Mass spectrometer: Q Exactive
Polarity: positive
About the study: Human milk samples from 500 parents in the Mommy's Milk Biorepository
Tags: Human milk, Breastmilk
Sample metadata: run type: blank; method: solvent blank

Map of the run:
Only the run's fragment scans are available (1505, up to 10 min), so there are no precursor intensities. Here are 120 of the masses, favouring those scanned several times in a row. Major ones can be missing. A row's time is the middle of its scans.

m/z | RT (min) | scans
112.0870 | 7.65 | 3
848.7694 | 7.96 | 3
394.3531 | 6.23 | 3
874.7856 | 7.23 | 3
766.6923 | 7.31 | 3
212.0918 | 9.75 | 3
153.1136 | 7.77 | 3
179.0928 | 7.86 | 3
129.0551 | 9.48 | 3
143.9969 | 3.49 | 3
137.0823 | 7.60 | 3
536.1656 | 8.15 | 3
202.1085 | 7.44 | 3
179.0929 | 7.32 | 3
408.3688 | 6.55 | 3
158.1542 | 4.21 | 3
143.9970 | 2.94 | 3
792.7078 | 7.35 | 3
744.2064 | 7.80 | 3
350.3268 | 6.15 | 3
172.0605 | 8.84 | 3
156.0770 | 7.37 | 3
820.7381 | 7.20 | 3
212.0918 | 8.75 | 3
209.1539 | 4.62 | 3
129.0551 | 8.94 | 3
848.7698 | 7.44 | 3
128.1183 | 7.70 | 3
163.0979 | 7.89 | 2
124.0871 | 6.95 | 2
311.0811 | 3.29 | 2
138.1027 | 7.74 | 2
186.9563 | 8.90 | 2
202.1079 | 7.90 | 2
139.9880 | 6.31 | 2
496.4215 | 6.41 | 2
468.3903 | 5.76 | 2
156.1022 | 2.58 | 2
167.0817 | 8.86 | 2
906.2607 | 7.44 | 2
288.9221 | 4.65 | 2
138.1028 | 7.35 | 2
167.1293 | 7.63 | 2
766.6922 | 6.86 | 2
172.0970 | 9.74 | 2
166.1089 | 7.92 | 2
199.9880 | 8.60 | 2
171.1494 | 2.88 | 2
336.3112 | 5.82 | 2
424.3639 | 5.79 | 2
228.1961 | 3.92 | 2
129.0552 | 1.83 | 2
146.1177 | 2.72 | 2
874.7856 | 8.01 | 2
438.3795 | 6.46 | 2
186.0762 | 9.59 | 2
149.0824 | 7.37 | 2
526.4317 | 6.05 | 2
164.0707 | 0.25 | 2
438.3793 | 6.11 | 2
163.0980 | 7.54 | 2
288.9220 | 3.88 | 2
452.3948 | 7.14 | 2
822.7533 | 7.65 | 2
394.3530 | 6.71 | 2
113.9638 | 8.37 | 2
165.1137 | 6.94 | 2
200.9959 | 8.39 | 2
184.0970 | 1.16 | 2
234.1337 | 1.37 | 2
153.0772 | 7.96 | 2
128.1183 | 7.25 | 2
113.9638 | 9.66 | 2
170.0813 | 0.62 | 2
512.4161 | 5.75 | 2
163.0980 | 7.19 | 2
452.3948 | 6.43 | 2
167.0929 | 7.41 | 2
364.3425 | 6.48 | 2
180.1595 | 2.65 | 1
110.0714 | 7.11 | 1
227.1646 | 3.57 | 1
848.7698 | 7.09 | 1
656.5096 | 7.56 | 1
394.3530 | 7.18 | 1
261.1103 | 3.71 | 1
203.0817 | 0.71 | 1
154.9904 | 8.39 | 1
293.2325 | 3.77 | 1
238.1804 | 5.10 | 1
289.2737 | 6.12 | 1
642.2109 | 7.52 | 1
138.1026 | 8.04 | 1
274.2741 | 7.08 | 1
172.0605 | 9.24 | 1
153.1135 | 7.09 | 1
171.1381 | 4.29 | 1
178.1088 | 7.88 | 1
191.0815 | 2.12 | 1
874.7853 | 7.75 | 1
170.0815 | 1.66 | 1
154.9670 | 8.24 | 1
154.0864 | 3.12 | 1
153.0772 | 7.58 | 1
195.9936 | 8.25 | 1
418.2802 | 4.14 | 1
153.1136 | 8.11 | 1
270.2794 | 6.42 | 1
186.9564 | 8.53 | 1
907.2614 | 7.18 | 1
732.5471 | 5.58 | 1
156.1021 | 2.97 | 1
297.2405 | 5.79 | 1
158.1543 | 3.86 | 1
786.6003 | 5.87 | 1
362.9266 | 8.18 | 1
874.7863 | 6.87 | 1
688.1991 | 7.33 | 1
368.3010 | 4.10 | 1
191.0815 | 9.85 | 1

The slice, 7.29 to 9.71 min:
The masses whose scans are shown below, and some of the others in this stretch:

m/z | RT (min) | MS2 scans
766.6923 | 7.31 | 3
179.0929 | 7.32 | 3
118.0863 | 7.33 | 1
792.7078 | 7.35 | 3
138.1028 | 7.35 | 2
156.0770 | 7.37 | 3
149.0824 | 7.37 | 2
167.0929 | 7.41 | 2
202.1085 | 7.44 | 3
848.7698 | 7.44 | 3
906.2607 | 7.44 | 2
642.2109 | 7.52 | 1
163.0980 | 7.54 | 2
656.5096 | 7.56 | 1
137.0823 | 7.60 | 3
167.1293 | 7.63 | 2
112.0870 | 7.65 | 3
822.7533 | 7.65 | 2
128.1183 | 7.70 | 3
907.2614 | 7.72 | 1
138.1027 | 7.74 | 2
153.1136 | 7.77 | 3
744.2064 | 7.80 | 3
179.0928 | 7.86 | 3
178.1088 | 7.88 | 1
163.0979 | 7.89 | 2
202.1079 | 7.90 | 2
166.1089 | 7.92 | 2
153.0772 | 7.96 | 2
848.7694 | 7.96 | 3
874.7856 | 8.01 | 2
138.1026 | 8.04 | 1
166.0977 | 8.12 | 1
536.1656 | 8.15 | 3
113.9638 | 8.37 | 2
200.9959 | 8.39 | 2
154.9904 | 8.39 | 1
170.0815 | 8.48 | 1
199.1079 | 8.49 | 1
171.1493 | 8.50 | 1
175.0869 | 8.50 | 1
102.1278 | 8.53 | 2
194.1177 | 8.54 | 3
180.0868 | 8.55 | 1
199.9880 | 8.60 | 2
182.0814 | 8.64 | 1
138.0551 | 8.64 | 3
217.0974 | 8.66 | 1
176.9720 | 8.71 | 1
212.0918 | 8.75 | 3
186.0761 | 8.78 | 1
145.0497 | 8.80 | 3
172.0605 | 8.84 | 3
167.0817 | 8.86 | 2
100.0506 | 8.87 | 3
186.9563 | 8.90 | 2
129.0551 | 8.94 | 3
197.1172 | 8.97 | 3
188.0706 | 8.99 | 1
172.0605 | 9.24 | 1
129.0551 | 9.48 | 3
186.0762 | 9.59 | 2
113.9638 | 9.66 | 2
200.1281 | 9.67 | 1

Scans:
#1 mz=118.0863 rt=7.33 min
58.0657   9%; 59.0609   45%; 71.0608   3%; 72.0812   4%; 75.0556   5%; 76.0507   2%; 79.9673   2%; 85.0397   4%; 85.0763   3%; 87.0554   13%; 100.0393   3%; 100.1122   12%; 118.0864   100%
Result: Ion formula C5H12NO2+; adduct and structure open.

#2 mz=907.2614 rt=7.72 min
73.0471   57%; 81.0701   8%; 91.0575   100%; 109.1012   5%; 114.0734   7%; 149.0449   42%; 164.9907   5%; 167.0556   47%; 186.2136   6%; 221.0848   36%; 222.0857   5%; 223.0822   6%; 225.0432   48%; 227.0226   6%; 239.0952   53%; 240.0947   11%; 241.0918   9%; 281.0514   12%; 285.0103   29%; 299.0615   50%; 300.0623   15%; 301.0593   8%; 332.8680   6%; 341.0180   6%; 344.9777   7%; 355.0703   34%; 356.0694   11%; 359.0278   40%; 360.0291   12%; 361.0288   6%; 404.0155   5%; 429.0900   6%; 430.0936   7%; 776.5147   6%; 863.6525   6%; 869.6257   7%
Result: By mass alone: 149.0449 C5H9O5+, 81.0701 C6H9+.

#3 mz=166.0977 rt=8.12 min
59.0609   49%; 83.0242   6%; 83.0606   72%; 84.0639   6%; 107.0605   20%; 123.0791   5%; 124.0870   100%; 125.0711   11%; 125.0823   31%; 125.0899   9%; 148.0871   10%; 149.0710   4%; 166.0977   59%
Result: C8H12N3O+; most likely C8H11N3O as [M+H]+. No structure assigned.
Fragment ions:
  59.0609 C2H7N2+ (C6H5NO lost)
  83.0242 C3H3N2O+ (C5H9N lost)
  83.0606 C4H7N2+ (C4H5NO lost)
  107.0605 C6H7N2+ (C2H5NO lost)
  124.0870 C6H10N3+ (C2H2O lost)
  125.0711 C6H9N2O+ (C2H3N lost)
  148.0871 C8H10N3+ (H2O lost)
  149.0710 C8H9N2O+ (NH3 lost)
  166.0977 precursor
Structure candidates for C8H11N3O [M+H]+, most likely first:
  0.09 N-(2,5-dimethylpyrimidin-4-yl)acetamide, CC(=O)Nc1nc(C)ncc1C (in silico)
  0.04 CC(=O)Nc1cnc(C)nc1C (in silico)
  0.04 CC(=O)Nc1nc(C)cnc1C (in silico)
  0.83 something else

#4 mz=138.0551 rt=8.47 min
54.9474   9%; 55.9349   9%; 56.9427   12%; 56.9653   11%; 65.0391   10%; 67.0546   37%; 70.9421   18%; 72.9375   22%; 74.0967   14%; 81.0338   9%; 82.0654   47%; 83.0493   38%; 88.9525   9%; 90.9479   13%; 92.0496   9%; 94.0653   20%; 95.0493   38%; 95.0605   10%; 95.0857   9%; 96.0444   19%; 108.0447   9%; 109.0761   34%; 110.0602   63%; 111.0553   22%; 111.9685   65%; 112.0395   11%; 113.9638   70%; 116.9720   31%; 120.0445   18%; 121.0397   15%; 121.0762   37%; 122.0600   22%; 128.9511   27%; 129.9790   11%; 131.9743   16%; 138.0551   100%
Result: Tentative composition C7H8NO2+.

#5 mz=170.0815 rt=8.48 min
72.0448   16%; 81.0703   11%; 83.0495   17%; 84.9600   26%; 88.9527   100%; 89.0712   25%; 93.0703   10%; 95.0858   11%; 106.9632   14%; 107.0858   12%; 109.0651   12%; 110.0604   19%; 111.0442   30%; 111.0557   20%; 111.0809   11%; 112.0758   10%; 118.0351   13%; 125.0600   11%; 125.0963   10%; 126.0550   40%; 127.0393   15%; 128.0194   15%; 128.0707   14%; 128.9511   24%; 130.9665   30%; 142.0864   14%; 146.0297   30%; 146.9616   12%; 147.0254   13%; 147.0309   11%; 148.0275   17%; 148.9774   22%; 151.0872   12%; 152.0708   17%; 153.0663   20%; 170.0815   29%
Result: C8H12NO3+; most likely C8H11NO3 as [M+H]+. No structure assigned. Much of the strong signal is not assigned to this ion.

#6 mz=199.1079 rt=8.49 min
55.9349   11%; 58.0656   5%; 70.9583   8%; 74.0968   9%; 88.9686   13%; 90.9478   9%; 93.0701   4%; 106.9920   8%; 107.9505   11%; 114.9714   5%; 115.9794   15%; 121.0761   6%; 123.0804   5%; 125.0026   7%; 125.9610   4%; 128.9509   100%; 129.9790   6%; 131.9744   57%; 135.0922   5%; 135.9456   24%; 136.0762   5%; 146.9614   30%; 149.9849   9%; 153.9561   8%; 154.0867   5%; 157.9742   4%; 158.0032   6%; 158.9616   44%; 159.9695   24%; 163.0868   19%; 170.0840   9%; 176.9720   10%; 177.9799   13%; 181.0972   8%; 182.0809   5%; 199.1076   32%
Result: Ion formula C9H15N2O3+; adduct and structure open. Another ion of the same compound would help confirm this. Much of the strong signal is not assigned to this ion.

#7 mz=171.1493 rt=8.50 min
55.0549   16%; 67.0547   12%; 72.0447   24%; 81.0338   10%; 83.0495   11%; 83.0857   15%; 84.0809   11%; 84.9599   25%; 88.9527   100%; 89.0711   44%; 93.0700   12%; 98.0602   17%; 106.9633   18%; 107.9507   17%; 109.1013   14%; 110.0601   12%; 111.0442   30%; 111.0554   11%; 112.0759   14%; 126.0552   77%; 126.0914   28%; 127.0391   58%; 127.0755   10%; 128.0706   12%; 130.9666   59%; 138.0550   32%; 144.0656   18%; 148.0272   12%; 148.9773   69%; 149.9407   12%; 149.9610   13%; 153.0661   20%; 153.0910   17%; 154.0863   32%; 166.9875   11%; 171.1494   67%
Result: Tentative composition C9H19N2O+. Much of the strong signal is not assigned to this ion.

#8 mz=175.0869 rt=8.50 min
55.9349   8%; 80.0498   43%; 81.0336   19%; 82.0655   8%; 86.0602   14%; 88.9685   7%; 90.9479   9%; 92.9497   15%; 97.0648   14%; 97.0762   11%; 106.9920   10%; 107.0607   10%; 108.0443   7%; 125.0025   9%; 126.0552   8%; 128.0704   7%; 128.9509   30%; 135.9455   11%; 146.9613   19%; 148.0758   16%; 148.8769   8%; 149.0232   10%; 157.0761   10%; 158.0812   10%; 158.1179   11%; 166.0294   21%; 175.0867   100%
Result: Tentative composition C10H11N2O+. A better scan would help confirm this.

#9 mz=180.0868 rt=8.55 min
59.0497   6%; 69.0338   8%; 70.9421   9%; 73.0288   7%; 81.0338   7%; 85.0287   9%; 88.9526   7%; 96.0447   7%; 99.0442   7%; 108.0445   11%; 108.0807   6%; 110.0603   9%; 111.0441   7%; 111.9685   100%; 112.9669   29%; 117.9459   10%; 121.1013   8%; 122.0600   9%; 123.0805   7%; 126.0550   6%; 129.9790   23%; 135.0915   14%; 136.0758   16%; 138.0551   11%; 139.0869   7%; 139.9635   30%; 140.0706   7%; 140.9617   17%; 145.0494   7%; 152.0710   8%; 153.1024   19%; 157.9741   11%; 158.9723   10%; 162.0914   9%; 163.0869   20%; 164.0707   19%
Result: C6H14NO5+; most likely C6H13NO5 as [M+H]+. No structure assigned. Much of the strong signal is not assigned to this ion.

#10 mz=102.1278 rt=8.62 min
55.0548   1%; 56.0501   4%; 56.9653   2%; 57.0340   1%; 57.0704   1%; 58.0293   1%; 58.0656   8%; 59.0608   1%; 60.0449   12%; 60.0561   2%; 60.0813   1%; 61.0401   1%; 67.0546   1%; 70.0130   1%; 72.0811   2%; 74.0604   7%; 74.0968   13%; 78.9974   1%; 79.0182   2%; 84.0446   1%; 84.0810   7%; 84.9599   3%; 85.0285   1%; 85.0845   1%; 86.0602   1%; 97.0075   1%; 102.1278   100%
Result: Ion formula C6H16N+; adduct and structure open. A better scan would help confirm this.

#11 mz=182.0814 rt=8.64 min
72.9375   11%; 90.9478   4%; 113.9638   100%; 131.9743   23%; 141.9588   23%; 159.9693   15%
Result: Tentative composition C9H12NO3+. Much of the strong signal is not assigned to this ion.

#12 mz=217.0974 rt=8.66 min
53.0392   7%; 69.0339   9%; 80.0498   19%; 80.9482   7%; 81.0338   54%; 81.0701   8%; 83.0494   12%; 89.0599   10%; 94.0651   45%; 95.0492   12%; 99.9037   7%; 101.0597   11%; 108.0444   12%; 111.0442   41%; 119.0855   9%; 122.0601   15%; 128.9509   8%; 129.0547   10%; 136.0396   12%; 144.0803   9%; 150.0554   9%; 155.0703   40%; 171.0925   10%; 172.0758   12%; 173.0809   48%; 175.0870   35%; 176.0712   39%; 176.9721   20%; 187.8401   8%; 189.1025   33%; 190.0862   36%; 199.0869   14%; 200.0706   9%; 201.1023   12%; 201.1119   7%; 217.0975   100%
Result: Losses from the precursor: H2O to 199.0869, HCN to 190.0862, CO to 189.1025, C2H2O to 175.0870. By mass alone: 122.0601 C7H8NO+, 119.0855 C9H11+, 111.0442 C6H7O2+, 108.0444 C6H6NO+, 101.0597 C5H9O2+, 95.0492 C6H7O+, 94.0651 C6H8N+, 89.0599 C4H9O2+, 83.0494 C5H7O+, 81.0701 C6H9+, 81.0338 C5H5O+, 80.0498 C5H6N+, 69.0339 C4H5O+, 53.0392 C4H5+.

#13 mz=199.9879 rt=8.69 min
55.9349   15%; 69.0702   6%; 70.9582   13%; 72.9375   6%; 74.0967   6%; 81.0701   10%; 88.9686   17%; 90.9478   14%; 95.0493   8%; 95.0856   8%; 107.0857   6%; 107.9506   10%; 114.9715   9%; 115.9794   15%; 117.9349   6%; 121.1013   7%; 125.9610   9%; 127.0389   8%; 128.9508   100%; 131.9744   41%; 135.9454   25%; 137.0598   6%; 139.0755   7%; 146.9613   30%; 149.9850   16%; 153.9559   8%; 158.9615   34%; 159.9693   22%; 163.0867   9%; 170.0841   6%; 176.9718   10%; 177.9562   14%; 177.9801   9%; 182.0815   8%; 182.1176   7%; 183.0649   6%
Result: Likely inorganic or metal-containing ion.

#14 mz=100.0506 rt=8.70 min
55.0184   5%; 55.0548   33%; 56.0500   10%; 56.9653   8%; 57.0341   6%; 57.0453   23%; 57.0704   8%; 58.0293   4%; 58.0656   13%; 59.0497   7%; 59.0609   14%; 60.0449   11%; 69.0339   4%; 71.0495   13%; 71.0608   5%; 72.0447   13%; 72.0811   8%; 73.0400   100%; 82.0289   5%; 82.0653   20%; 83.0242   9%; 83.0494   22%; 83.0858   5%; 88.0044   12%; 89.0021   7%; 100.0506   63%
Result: C3H6N3O+; most likely C3H5N3O as [M+H]+. No structure assigned.

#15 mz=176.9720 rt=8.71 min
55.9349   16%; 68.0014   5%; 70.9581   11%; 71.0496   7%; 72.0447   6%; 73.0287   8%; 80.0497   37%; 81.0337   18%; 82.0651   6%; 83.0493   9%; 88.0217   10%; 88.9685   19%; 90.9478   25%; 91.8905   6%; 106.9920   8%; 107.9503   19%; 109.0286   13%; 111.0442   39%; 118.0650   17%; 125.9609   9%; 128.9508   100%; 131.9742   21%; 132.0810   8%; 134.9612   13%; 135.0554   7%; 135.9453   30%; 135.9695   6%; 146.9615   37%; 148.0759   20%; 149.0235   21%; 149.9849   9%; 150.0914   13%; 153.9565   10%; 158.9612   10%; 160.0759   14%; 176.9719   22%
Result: Probably not a sample metabolite as such: iron adduct ion, FeC3H7NO4+.

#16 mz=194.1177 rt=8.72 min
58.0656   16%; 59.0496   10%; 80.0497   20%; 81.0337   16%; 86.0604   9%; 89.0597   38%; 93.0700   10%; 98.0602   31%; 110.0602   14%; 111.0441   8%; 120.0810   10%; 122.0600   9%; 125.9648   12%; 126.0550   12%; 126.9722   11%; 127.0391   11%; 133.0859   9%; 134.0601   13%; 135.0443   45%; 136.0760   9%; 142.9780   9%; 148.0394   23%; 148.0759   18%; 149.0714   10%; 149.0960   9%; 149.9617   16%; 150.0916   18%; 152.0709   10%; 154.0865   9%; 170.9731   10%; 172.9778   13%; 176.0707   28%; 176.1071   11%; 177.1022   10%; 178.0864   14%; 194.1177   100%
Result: C11H16NO2+; most likely C11H15NO2 as [M+H]+. No structure assigned.
Fragment ions:
  58.0656 C3H8N+ (C8H8O2 lost)
  59.0496 C3H7O+ (C8H9NO lost)
  80.0497 C5H6N+ (C6H10O2 lost)
  81.0337 C5H5O+ (C6H11NO lost)
  86.0604 C4H8NO+ (C7H8O lost)
  93.0700 C7H9+ (C4H7NO2 lost)
  98.0602 C5H8NO+ (C6H8O lost)
  110.0602 C6H8NO+ (C5H8O lost)
  111.0441 C6H7O2+ (C5H9N lost)
  120.0810 C8H10N+ (C3H6O2 lost)
  122.0600 C7H8NO+ (C4H8O lost)
  126.0550 C6H8NO2+ (C5H8 lost)
  134.0601 C8H8NO+ (C3H8O lost)
  135.0443 C8H7O2+ (C3H9N lost)
  136.0760 C8H10NO+ (C3H6O lost)
  148.0759 C9H10NO+ (C2H6O lost)
  149.0960 C10H13O+ (CH3NO lost)
  150.0916 C9H12NO+ (C2H4O lost)
  152.0709 C8H10NO2+ (C3H6 lost)
  154.0865 C8H12NO2+ (C3H4 lost)
  176.1071 C11H14NO+ (H2O lost)
  178.0864 C10H12NO2+ (CH4 lost)
  194.1177 precursor

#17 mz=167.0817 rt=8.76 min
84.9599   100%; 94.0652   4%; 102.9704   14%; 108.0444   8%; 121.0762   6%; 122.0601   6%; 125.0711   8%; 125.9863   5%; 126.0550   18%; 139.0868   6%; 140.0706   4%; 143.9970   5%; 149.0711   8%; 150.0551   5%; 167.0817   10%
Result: C8H11N2O2+; most likely C8H10N2O2 as [M+H]+. No structure assigned. Much of the strong signal is not assigned to this ion.

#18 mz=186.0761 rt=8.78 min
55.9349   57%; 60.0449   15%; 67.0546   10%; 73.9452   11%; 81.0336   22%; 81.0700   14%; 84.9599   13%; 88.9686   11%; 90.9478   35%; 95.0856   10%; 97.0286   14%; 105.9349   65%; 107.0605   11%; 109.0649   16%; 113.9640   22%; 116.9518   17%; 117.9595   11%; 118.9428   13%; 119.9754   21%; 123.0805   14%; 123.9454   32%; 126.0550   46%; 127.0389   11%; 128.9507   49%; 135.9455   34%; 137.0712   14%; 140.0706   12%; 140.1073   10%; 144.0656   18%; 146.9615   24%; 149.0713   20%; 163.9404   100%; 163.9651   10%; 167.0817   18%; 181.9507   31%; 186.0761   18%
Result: Tentative composition C8H12NO4+. Another ion of the same compound would help confirm this. Much of the strong signal is not assigned to this ion.

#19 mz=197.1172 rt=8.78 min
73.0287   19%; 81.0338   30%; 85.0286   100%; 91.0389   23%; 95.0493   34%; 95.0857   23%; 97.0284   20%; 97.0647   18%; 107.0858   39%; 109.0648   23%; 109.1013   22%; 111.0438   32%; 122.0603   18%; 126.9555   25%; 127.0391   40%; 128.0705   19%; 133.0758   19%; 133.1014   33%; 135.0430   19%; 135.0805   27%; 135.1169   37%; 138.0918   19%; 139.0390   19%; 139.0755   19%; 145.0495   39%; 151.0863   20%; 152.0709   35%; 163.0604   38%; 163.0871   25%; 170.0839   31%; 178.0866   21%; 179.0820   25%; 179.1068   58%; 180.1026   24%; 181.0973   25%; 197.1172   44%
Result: Losses from the precursor: H2O to 179.1068, CH2O2 + H2O to 133.1014. By mass alone: 152.0709 C8H10NO2+, 151.0863 C8H11N2O+, 139.0755 C8H11O2+, 139.0390 C7H7O3+, 138.0918 C8H12NO+, 135.1169 C10H15+, 135.0805 C9H11O+, 133.1014 C10H13+, 128.0705 C6H10NO2+, 127.0391 C6H7O3+, 122.0603 C7H8NO+, 111.0438 C6H7O2+, 109.1013 C8H13+, 109.0648 C7H9O+, 107.0858 C8H11+, 97.0647 C6H9O+, 97.0284 C5H5O2+, 95.0857 C7H11+, 95.0493 C6H7O+, 91.0389 C3H7O3+, 85.0286 C4H5O2+, 81.0338 C5H5O+, 73.0287 C3H5O2+.

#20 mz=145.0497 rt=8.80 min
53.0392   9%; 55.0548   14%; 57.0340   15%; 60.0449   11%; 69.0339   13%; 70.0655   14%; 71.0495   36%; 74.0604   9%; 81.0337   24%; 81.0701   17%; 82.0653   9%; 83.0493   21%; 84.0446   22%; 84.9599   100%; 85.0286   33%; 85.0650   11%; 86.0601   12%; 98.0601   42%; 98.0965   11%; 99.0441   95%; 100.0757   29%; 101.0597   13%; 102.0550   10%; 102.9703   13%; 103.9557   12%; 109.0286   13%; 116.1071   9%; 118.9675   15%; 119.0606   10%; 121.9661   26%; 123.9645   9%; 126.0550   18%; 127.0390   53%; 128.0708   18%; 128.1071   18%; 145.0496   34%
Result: Losses from the precursor: H2O to 127.0390, CH2O2 to 99.0441, C2H4O2 to 85.0286, C2H2O3 to 71.0495. By mass alone: 127.0390 C6H7O3+, 101.0597 C5H9O2+, 99.0441 C5H7O2+, 85.0650 C5H9O+, 85.0286 C4H5O2+, 84.0446 C4H6NO+, 83.0493 C5H7O+, 82.0653 C5H8N+, 81.0337 C5H5O+, 71.0495 C4H7O+, 69.0339 C4H5O+, 57.0340 C3H5O+, 55.0548 C4H7+, 53.0392 C4H5+.

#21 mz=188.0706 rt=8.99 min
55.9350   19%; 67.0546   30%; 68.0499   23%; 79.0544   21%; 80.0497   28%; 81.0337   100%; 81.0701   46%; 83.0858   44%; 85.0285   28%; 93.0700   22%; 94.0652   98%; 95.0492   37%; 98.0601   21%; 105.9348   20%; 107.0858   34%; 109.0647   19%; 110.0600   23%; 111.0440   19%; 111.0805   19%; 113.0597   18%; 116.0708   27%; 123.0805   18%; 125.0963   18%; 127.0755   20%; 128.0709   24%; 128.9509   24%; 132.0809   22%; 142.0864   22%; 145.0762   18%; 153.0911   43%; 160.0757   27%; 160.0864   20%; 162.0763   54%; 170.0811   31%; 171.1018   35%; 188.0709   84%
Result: Tentative composition C11H10NO2+.

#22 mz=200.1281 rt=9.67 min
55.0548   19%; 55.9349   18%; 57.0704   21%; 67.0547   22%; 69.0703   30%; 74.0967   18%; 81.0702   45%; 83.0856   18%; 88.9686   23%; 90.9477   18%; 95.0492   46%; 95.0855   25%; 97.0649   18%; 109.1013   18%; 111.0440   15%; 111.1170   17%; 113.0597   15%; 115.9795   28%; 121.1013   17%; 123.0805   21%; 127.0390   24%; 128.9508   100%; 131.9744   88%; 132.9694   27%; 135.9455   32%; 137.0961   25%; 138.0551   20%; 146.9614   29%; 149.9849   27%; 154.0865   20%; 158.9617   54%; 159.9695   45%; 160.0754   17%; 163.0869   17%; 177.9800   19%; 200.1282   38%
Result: Tentative composition C10H18NO3+.

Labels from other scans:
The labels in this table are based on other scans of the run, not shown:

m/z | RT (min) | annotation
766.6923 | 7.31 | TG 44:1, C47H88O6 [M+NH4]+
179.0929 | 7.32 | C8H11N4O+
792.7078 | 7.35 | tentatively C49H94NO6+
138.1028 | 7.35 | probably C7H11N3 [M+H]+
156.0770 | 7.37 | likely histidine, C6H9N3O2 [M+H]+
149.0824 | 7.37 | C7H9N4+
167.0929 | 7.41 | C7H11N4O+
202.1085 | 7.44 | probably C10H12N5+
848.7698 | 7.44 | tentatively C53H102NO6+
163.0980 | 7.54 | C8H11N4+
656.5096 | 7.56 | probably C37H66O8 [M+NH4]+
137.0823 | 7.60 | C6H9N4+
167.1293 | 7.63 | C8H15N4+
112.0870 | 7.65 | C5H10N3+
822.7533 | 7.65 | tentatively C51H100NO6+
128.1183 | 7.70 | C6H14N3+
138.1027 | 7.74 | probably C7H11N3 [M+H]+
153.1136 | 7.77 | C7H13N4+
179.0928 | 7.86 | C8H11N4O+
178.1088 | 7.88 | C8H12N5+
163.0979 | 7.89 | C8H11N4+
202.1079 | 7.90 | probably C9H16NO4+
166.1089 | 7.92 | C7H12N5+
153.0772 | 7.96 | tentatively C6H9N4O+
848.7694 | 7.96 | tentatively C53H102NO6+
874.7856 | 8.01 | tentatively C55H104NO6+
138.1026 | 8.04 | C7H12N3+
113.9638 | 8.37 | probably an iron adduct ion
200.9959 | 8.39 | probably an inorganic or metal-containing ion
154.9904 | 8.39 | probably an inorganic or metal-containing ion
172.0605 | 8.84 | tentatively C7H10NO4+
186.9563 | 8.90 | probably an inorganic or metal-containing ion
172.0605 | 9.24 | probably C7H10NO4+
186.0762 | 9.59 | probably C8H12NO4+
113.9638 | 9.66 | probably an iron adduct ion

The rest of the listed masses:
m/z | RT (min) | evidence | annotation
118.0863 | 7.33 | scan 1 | probably C5H12NO2+
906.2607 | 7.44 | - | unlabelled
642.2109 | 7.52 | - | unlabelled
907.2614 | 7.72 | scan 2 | unlabelled
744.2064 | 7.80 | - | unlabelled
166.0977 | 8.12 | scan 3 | probably C8H11N3O [M+H]+
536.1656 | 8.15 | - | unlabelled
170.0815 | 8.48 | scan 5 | probably C8H11NO3 [M+H]+ (the spectrum may be mixed)
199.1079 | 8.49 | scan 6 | probably C9H15N2O3+ (the spectrum may be mixed)
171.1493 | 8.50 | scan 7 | tentatively C9H19N2O+ (the spectrum may be mixed)
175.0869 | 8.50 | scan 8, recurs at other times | tentatively C10H11N2O+ (perhaps background, or a peak's tail)
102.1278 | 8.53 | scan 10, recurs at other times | probably C6H16N+ (perhaps background, or a peak's tail)
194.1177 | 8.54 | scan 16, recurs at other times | probably C11H15NO2 [M+H]+ (perhaps background, or a peak's tail)
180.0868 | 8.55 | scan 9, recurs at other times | probably C6H13NO5 [M+H]+ (the spectrum may be mixed) (perhaps background, or a peak's tail)
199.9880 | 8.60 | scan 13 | probably an inorganic or metal-containing ion
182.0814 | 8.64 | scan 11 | tentatively C9H12NO3+ (the spectrum may be mixed)
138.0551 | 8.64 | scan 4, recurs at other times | tentatively C7H8NO2+ (perhaps background, or a peak's tail)
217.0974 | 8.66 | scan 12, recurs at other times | unlabelled (perhaps background, or a peak's tail)
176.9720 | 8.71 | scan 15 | probably an iron adduct ion
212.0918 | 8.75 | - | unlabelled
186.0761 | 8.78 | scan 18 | tentatively C8H12NO4+ (the spectrum may be mixed)
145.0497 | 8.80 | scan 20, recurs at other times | unlabelled (perhaps background, or a peak's tail)
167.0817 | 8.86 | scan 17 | probably C8H10N2O2 [M+H]+ (the spectrum may be mixed)
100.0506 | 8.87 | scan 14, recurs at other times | probably C3H5N3O [M+H]+ (perhaps background, or a peak's tail)
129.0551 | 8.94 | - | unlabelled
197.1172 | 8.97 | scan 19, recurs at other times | unlabelled (perhaps background, or a peak's tail)
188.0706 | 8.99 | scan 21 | tentatively C11H10NO2+
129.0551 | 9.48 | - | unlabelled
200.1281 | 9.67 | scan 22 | tentatively C10H18NO3+